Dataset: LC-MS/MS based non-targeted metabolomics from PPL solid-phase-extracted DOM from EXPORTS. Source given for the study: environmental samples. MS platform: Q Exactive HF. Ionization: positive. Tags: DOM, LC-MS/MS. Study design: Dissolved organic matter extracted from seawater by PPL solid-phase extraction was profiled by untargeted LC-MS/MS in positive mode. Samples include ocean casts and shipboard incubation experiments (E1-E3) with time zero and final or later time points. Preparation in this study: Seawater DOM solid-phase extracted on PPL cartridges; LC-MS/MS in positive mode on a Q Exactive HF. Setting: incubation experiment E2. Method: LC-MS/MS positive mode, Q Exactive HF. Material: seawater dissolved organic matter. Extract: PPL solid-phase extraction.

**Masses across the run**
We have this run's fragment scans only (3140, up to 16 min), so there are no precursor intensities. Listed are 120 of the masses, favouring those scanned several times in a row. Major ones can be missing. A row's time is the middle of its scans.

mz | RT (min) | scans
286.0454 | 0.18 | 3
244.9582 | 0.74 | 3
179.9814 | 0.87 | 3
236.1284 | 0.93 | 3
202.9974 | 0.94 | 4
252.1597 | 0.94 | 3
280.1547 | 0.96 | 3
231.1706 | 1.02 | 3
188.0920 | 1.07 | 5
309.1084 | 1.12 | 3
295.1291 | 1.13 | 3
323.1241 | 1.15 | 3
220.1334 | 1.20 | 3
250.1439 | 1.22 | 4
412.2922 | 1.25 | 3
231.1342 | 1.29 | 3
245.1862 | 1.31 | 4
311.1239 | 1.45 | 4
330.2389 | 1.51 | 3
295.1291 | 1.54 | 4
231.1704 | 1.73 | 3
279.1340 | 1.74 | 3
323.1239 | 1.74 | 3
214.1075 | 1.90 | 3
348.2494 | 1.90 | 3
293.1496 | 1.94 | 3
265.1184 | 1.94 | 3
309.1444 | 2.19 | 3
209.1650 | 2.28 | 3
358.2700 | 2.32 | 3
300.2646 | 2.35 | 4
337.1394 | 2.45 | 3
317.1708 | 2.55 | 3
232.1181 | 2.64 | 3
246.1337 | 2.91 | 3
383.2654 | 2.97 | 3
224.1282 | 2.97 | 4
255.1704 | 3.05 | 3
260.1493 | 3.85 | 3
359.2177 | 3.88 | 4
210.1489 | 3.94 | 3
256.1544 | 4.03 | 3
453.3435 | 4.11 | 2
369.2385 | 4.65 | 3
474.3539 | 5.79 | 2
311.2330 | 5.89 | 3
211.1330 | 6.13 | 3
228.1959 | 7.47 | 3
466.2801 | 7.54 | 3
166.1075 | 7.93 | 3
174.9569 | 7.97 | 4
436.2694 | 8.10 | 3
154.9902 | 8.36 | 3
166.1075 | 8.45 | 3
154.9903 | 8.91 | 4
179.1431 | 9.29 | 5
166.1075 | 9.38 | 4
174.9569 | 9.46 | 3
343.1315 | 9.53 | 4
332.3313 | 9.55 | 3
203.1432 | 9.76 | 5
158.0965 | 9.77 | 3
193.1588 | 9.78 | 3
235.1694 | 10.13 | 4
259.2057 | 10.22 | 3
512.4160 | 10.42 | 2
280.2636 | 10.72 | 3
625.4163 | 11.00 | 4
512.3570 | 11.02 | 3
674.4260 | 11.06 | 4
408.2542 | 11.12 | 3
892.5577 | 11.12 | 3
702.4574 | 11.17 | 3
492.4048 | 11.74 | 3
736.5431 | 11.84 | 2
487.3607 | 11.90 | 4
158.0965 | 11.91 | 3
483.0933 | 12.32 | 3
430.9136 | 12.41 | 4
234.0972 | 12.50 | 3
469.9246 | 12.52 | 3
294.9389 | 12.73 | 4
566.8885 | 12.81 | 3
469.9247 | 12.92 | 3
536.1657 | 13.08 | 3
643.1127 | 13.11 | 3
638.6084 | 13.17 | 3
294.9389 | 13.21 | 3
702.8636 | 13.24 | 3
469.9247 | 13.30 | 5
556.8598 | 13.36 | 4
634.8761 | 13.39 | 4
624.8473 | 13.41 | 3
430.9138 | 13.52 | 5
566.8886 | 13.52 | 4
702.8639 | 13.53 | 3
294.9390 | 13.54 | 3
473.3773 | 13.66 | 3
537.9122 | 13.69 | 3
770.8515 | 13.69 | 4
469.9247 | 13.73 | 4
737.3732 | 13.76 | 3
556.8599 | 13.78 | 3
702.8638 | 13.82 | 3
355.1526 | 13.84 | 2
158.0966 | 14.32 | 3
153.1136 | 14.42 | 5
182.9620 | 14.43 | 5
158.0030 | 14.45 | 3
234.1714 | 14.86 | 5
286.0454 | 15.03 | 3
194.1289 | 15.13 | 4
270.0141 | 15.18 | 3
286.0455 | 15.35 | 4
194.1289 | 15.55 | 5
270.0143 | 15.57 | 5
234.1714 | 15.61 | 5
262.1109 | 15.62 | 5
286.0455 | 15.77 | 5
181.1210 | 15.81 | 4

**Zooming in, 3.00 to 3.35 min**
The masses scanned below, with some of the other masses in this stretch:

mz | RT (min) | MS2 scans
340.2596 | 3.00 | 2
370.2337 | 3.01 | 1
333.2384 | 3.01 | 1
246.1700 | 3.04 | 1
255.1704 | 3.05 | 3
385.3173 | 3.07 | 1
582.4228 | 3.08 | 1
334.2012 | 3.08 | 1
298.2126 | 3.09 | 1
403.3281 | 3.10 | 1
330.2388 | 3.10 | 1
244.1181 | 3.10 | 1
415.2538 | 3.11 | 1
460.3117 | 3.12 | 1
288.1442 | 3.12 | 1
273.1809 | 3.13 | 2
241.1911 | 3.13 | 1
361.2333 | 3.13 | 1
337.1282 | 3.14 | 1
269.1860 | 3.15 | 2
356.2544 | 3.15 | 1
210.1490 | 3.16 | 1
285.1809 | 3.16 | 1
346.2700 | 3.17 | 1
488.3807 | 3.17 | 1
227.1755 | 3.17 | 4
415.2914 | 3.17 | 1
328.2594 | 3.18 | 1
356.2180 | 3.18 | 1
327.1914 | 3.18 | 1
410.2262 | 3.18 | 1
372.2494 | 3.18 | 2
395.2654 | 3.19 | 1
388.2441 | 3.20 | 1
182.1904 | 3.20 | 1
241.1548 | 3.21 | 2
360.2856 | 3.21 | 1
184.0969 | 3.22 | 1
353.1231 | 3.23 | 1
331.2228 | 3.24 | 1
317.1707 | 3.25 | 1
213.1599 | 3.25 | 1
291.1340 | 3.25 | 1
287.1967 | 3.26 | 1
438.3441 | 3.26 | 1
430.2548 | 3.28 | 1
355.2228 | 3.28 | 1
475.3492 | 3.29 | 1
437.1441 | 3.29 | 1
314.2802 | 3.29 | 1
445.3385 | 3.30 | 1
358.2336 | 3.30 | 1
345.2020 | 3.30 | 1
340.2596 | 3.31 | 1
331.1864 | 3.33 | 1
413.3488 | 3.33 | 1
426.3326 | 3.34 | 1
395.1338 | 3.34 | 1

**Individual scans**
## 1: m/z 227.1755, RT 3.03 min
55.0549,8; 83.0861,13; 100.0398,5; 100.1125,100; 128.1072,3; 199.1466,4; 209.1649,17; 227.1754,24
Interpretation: Ion formula C12H23N2O2+; adduct and structure open. (p = 1.00).
Fragment ions: 55.0549 C4H7+ | 83.0861 C6H11+ | 100.0398 C4H6NO2+ | 100.1125 C6H14N+ | 209.1649 C12H21N2O+ loss of H2O | 227.1754 C12H23N2O2+ (precursor)

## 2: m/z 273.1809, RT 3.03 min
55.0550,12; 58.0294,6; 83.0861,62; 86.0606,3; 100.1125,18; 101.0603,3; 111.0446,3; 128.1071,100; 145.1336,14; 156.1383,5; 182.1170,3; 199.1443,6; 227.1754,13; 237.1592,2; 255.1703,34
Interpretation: C13H25N2O4+; most likely C13H24N2O4 as [M+H]+. No structure assigned. (p = 0.94).
Fragment ions: 55.0550 C4H7+ | 58.0294 C2H4NO+ | 83.0861 C6H11+ | 100.1125 C6H14N+ | 128.1071 C7H14NO+ | 145.1336 C7H17N2O+ | 156.1383 C9H18NO+ | 199.1443 C10H19N2O2+ loss of C3H6O2 | 227.1754 C12H23N2O2+ loss of CH2O2 | 255.1703 C13H23N2O3+ loss of H2O

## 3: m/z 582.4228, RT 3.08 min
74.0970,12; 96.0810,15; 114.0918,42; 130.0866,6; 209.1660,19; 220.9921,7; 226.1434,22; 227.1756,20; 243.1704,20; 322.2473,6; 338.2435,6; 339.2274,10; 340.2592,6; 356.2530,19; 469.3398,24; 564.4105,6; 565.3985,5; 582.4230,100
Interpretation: Best ion formula, uncertain: C30H56N5O6+. (p = 0.55).
Fragment ions: 74.0970 C4H12N+ | 96.0810 C6H10N+ | 114.0918 C6H12NO+ | 130.0866 C6H12NO2+ | 209.1660 C12H21N2O+ | 226.1434 C10H18N4O2+• | 227.1756 C12H23N2O2+ | 243.1704 C12H23N2O3+ | 339.2274 C16H29N5O3+• | 469.3398 C24H45N4O5+ | 565.3985 C30H53N4O6+ loss of NH3 | 582.4230 C30H56N5O6+ (precursor)

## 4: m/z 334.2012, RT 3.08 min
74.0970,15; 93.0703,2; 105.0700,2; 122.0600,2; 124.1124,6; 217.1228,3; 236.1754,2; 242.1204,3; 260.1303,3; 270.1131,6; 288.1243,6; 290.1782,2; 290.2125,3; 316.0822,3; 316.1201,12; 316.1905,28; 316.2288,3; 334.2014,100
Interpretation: Ion formula C19H28NO4+; adduct and structure open. A better scan would help confirm this.

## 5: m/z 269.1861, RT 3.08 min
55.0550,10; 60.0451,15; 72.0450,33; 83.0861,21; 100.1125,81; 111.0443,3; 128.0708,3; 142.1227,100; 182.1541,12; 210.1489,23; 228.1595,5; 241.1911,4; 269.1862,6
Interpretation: Best ion formula, uncertain: C14H25N2O3+. (p = 0.75).
Fragment ions: 55.0550 C4H7+ | 60.0451 C2H6NO+ | 72.0450 C3H6NO+ | 83.0861 C6H11+ | 100.1125 C6H14N+ | 142.1227 C8H16NO+ | 182.1541 C11H20NO+ loss of C3H5NO2 | 210.1489 C12H20NO2+ loss of C2H5NO | 228.1595 C12H22NO3+ loss of C2H3N | 269.1862 C14H25N2O3+ (precursor)

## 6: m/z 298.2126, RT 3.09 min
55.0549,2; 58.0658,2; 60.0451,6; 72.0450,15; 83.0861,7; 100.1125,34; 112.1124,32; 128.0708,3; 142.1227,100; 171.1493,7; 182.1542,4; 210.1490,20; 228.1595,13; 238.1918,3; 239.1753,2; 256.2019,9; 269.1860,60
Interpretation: C15H28N3O3+; most likely C15H27N3O3 as [M+H]+. No structure assigned. A better scan would help confirm this. (p = 0.81).
Fragment ions: 60.0451 C2H6NO+ | 72.0450 C3H6NO+ | 83.0861 C6H11+ | 100.1125 C6H14N+ | 112.1124 C7H14N+ | 142.1227 C8H16NO+ | 171.1493 C9H19N2O+ | 182.1542 C11H20NO+ | 210.1490 C12H20NO2+ loss of C3H8N2O | 228.1595 C12H22NO3+ loss of C3H6N2 | 256.2019 C13H26N3O2+ loss of C2H2O | 269.1860 C14H25N2O3+ loss of CH3N

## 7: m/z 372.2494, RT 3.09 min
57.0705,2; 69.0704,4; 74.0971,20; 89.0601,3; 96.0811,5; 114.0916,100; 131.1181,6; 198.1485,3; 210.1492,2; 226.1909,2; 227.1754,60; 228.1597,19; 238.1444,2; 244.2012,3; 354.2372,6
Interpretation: C18H34N3O5+; most likely C18H33N3O5 as [M+H]+. No structure assigned. (p = 0.85).
Fragment ions: 74.0971 C4H12N+ | 96.0811 C6H10N+ | 114.0916 C6H12NO+ | 131.1181 C6H15N2O+ | 227.1754 C12H23N2O2+ | 228.1597 C12H22NO3+

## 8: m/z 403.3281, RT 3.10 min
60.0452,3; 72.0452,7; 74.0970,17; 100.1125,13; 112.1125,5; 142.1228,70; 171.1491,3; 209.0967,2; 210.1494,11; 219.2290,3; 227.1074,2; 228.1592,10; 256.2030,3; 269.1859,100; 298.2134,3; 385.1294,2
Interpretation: By mass alone: 142.1228 C8H16NO+, 100.1125 C6H14N+, 74.0970 C4H12N+.

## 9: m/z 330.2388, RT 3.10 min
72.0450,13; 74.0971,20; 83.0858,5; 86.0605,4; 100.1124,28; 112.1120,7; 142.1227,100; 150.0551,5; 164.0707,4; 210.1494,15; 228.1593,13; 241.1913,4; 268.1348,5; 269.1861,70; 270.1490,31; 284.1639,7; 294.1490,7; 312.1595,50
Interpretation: By mass alone: 142.1227 C8H16NO+, 112.1120 C7H14N+, 100.1124 C6H14N+, 74.0971 C4H12N+, 72.0450 C3H6NO+.

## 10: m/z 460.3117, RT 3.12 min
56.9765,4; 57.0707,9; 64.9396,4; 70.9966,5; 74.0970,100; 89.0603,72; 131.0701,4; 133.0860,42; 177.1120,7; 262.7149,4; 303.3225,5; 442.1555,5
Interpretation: Best ion formula, uncertain: C20H46NO10+. (p = 0.57).
Fragment ions: 57.0707 C4H9+ | 89.0603 C4H9O2+ | 133.0860 C6H13O3+ | 177.1120 C8H17O4+

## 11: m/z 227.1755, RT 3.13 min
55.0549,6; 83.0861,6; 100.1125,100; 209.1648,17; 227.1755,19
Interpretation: Ion formula C12H23N2O2+; adduct and structure open. (p = 1.00).
Fragment ions: 55.0549 C4H7+ | 83.0861 C6H11+ | 100.1125 C6H14N+ | 209.1648 C12H21N2O+ loss of H2O | 227.1755 C12H23N2O2+ (precursor)

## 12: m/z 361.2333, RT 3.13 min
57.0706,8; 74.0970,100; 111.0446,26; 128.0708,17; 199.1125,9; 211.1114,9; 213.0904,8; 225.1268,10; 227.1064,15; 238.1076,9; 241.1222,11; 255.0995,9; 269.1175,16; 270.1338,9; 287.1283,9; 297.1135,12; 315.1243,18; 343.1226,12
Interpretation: Best ion formula, uncertain: C17H33N2O6+. Another ion of the same compound would help confirm this. (p = 0.61).
Fragment ions: 57.0706 C4H9+ | 74.0970 C4H12N+ | 111.0446 C6H7O2+ | 128.0708 C6H10NO2+ | 199.1125 C14H15O+

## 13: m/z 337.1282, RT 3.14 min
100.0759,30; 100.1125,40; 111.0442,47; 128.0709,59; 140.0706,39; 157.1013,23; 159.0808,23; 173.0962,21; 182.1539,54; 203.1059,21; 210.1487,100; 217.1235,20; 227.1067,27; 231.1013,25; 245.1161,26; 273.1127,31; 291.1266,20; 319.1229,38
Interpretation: Best ion formula, uncertain: C17H21O7+. (p = 0.67).
Fragment ions: 111.0442 C6H7O2+ | 157.1013 C12H13+ | 159.0808 C11H11O+ | 173.0962 C12H13O+ | 217.1235 C14H17O2+ | 227.1067 C15H15O2+ | 273.1127 C16H17O4+ loss of CH2O2 + H2O

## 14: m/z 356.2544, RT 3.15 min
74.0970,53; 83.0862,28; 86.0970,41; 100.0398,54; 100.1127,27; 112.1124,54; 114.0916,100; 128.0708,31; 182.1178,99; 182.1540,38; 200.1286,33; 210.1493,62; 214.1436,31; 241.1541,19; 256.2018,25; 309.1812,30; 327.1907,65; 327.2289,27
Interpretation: Best ion formula, uncertain: C18H34N3O4+. (p = 0.57).
Fragment ions: 74.0970 C4H12N+ | 83.0862 C6H11+ | 86.0970 C5H12N+ | 100.0398 C4H6NO2+ | 100.1127 C6H14N+ | 112.1124 C7H14N+ | 114.0916 C6H12NO+ | 128.0708 C6H10NO2+ | 182.1178 C10H16NO2+ | 182.1540 C11H20NO+ | 200.1286 C10H18NO3+ | 210.1493 C12H20NO2+ | 214.1436 C11H20NO3+ | 327.2289 C17H31N2O4+ loss of CH3N

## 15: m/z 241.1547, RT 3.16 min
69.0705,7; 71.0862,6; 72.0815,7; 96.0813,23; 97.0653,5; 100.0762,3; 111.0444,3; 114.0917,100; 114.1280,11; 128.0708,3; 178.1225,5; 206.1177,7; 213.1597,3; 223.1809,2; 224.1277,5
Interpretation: Ion formula C12H21N2O3+; adduct and structure open. (p = 1.00).
Fragment ions: 69.0705 C5H9+ | 71.0862 C5H11+ | 72.0815 C4H10N+ | 96.0813 C6H10N+ | 97.0653 C6H9O+ | 114.0917 C6H12NO+ | 114.1280 C7H16N+ | 178.1225 C11H16NO+ loss of CH5NO2 | 206.1177 C12H16NO2+ loss of H2O + NH3

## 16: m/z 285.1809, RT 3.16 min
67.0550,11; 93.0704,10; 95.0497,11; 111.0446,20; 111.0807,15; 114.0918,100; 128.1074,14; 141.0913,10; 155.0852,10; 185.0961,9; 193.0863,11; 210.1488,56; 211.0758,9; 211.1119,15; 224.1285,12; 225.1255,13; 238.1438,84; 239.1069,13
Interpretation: Best ion formula, uncertain: C14H25N2O4+. Another ion of the same compound would help confirm this. (p = 0.53).
Fragment ions: 67.0550 C5H7+ | 93.0704 C7H9+ | 95.0497 C6H7O+ | 111.0446 C6H7O2+ | 111.0807 C7H11O+ | 114.0918 C6H12NO+ | 128.1074 C7H14NO+ | 141.0913 C8H13O2+ | 155.0852 C12H11+ | 185.0961 C13H13O+ | 193.0863 C11H13O3+ | 210.1488 C12H20NO2+ loss of C2H5NO2 | 224.1285 C12H18NO3+ loss of C2H7NO | 238.1438 C13H20NO3+ loss of CH5NO

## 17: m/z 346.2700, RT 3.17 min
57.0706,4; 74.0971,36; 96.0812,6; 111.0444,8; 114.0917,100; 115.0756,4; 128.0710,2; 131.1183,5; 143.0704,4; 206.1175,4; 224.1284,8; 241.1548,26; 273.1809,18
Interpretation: Best ion formula, uncertain: C17H36N3O4+. Another ion of the same compound would help confirm this. (p = 0.74).
Fragment ions: 74.0971 C4H12N+ | 96.0812 C6H10N+ | 111.0444 C6H7O2+ | 114.0917 C6H12NO+ | 131.1183 C6H15N2O+ | 273.1809 C13H25N2O4+ loss of C4H11N

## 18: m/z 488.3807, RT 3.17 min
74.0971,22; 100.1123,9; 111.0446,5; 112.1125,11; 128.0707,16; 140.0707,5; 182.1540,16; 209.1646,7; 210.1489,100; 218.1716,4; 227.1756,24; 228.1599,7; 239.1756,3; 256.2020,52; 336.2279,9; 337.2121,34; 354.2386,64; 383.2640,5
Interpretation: Best ion formula, uncertain: C24H50N5O5+. Another ion of the same compound would help confirm this. (p = 0.90).
Fragment ions: 74.0971 C4H12N+ | 100.1123 C6H14N+ | 111.0446 C6H7O2+ | 112.1125 C7H14N+ | 128.0707 C6H10NO2+ | 140.0707 C7H10NO2+ | 182.1540 C11H20NO+ | 210.1489 C12H20NO2+ | 227.1756 C12H23N2O2+ | 228.1599 C12H22NO3+ | 256.2020 C13H26N3O2+

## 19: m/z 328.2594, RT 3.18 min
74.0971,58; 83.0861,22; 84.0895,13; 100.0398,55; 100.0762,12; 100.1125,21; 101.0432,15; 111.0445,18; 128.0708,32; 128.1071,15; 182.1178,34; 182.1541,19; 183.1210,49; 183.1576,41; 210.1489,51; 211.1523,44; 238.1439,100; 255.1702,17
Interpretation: C17H34N3O3+; most likely C17H33N3O3 as [M+H]+. No structure assigned. A better scan would help confirm this. (p = 0.82).
Candidates for C17H33N3O3 [M+H]+, with the chance of each: CCCCC(=O)NCCCCCC(=O)NCCCCCC(N)=O (in silico) 0.12 | not listed 0.88
Fragment ions: 74.0971 C4H12N+ | 83.0861 C6H11+ | 100.0398 C4H6NO2+ | 100.0762 C5H10NO+ | 100.1125 C6H14N+ | 111.0445 C6H7O2+ | 128.0708 C6H10NO2+ | 128.1071 C7H14NO+ | 182.1178 C10H16NO2+ | 182.1541 C11H20NO+ | 210.1489 C12H20NO2+

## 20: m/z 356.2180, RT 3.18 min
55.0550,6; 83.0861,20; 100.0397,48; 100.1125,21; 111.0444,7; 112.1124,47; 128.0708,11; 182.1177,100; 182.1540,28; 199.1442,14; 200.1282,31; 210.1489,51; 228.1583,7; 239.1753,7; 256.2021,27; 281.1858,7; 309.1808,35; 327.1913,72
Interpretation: Best ion formula, uncertain: C17H30N3O5+. (p = 0.56).
Fragment ions: 55.0550 C4H7+ | 83.0861 C6H11+ | 100.0397 C4H6NO2+ | 100.1125 C6H14N+ | 111.0444 C6H7O2+ | 112.1124 C7H14N+ | 128.0708 C6H10NO2+ | 182.1177 C10H16NO2+ | 182.1540 C11H20NO+ | 199.1442 C10H19N2O2+ | 200.1282 C10H18NO3+ | 210.1489 C12H20NO2+ | 239.1753 C13H23N2O2+ | 256.2021 C13H26N3O2+

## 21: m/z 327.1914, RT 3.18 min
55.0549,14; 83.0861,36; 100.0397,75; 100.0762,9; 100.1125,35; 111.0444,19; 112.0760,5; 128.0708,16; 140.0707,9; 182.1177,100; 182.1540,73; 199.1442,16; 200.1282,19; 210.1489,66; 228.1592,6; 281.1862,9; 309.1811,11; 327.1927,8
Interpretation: Best ion formula, uncertain: C16H27N2O5+. (p = 0.84).
Fragment ions: 55.0549 C4H7+ | 83.0861 C6H11+ | 100.0397 C4H6NO2+ | 100.0762 C5H10NO+ | 100.1125 C6H14N+ | 111.0444 C6H7O2+ | 112.0760 C6H10NO+ | 128.0708 C6H10NO2+ | 140.0707 C7H10NO2+ | 182.1177 C10H16NO2+ | 182.1540 C11H20NO+ | 199.1442 C10H19N2O2+ | 200.1282 C10H18NO3+ | 210.1489 C12H20NO2+ | 228.1592 C12H22NO3+ loss of C4H5NO2 | 281.1862 C15H25N2O3+ loss of CH2O2 | 309.1811 C16H25N2O4+ loss of H2O | 327.1927 C16H27N2O5+ (precursor)

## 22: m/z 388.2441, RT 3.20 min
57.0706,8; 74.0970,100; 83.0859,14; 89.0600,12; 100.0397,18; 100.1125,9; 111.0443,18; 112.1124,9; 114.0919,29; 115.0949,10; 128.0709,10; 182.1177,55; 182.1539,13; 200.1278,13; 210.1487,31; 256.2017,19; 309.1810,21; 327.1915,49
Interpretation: Best ion formula, uncertain: C18H34N3O6+. A better scan would help confirm this. (p = 0.85).
Fragment ions: 57.0706 C4H9+ | 74.0970 C4H12N+ | 83.0859 C6H11+ | 89.0600 C4H9O2+ | 100.0397 C4H6NO2+ | 100.1125 C6H14N+ | 111.0443 C6H7O2+ | 112.1124 C7H14N+ | 114.0919 C6H12NO+ | 128.0709 C6H10NO2+ | 182.1177 C10H16NO2+ | 182.1539 C11H20NO+ | 200.1278 C10H18NO3+ | 210.1487 C12H20NO2+ | 309.1810 C16H25N2O4+

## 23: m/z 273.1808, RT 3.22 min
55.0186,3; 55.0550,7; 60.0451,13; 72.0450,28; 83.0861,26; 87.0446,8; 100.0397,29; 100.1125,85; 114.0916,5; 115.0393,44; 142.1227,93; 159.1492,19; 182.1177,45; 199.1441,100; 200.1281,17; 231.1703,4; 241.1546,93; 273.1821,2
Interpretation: C13H25N2O4+; most likely C13H24N2O4 as [M+H]+. No structure assigned. (p = 0.98).
Candidates for C13H24N2O4 [M+H]+, with the chance of each: COC(=O)CCC(=O)NCCCCCCNC(C)=O (in silico) 0.21 | not listed 0.79
Fragment ions: 55.0550 C4H7+ | 60.0451 C2H6NO+ | 72.0450 C3H6NO+ | 83.0861 C6H11+ | 87.0446 C4H7O2+ | 100.0397 C4H6NO2+ | 100.1125 C6H14N+ | 114.0916 C6H12NO+ | 115.0393 C5H7O3+ | 142.1227 C8H16NO+ | 159.1492 C8H19N2O+ | 182.1177 C10H16NO2+ loss of C3H9NO2 | 199.1441 C10H19N2O2+ loss of C3H6O2 | 200.1281 C10H18NO3+ loss of C3H7NO | 241.1546 C12H21N2O3+ loss of CH4O | 273.1821 C13H25N2O4+ (precursor)

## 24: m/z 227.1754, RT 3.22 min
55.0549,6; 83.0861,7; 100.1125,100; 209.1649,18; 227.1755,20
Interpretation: Ion formula C12H23N2O2+; adduct and structure open. Possibly formed in the source. (p = 1.00).
Fragment ions: 55.0549 C4H7+ | 83.0861 C6H11+ | 100.1125 C6H14N+ | 209.1649 C12H21N2O+ loss of H2O | 227.1755 C12H23N2O2+ (precursor)

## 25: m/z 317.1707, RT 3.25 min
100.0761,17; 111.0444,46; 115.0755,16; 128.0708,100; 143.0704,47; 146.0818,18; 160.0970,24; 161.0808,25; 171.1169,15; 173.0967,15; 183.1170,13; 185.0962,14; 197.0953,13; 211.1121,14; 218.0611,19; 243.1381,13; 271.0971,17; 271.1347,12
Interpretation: By mass alone: 160.0970 C7H14NO3+, 146.0818 C6H12NO3+, 143.0704 C7H11O3+, 128.0708 C6H10NO2+, 115.0755 C6H11O2+, 111.0444 C6H7O2+, 100.0761 C5H10NO+. Formula candidates: C14H25N2O6+, score 0.43.

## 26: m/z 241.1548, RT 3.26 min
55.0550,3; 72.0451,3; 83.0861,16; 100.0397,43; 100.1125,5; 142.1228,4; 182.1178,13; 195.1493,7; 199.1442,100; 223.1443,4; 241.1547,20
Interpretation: Ion formula C12H21N2O3+; adduct and structure open. (p = 0.99).
Fragment ions: 83.0861 C6H11+ | 100.0397 C4H6NO2+ | 100.1125 C6H14N+ | 182.1178 C10H16NO2+ loss of C2H5NO | 195.1493 C11H19N2O+ loss of CH2O2 | 199.1442 C10H19N2O2+ loss of C2H2O | 241.1547 C12H21N2O3+ (precursor)

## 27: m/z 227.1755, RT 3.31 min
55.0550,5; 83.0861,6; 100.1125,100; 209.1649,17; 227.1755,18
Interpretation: Ion formula C12H23N2O2+; adduct and structure open. Possibly formed in the source. (p = 1.00).
Fragment ions: 55.0550 C4H7+ | 83.0861 C6H11+ | 100.1125 C6H14N+ | 209.1649 C12H21N2O+ loss of H2O | 227.1755 C12H23N2O2+ (precursor)

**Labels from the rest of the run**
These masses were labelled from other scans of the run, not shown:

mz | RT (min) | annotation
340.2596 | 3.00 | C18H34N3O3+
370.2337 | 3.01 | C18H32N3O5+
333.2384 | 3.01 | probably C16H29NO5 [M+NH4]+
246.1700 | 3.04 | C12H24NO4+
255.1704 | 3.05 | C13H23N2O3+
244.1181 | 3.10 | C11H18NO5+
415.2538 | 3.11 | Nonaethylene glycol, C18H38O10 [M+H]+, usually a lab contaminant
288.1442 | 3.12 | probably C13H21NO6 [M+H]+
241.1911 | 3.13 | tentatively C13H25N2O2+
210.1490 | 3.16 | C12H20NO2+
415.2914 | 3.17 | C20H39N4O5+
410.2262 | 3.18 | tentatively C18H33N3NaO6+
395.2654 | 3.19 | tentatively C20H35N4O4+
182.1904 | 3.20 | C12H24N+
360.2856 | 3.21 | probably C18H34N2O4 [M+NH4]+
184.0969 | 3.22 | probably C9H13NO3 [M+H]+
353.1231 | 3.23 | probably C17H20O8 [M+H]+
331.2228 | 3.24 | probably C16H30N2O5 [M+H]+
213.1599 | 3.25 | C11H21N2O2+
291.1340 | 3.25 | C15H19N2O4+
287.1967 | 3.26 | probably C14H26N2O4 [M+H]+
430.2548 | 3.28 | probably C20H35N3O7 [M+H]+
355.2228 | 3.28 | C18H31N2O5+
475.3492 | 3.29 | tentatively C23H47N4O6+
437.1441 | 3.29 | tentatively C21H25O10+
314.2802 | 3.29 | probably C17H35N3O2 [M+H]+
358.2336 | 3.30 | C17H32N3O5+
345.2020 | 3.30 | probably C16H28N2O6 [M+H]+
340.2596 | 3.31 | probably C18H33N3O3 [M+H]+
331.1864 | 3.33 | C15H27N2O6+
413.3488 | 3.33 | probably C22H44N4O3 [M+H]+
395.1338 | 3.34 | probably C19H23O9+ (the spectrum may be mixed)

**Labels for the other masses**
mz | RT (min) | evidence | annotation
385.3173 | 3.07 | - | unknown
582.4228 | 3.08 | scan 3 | tentatively C30H56N5O6+
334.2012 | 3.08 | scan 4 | probably C19H28NO4+
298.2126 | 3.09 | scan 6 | probably C15H27N3O3 [M+H]+
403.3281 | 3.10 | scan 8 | unknown
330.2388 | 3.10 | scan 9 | unknown
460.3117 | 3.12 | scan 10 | tentatively C20H46NO10+
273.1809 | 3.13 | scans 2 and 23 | probably C13H24N2O4 [M+H]+
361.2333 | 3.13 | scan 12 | tentatively C17H33N2O6+
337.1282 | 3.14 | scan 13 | tentatively C17H21O7+
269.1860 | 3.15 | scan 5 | tentatively C14H25N2O3+
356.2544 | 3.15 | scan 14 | tentatively C18H34N3O4+
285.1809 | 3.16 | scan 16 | tentatively C14H25N2O4+
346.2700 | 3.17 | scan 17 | tentatively C17H36N3O4+
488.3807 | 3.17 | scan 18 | tentatively C24H50N5O5+
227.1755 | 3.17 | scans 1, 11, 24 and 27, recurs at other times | C12H23N2O2+ (perhaps background, or a peak's tail)
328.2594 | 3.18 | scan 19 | probably C17H33N3O3 [M+H]+
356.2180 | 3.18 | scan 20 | tentatively C17H30N3O5+
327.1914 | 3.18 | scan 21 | tentatively C16H27N2O5+
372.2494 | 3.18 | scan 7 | probably C18H33N3O5 [M+H]+
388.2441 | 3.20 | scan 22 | tentatively C18H34N3O6+
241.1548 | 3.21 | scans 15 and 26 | C12H21N2O3+
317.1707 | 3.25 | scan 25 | unknown
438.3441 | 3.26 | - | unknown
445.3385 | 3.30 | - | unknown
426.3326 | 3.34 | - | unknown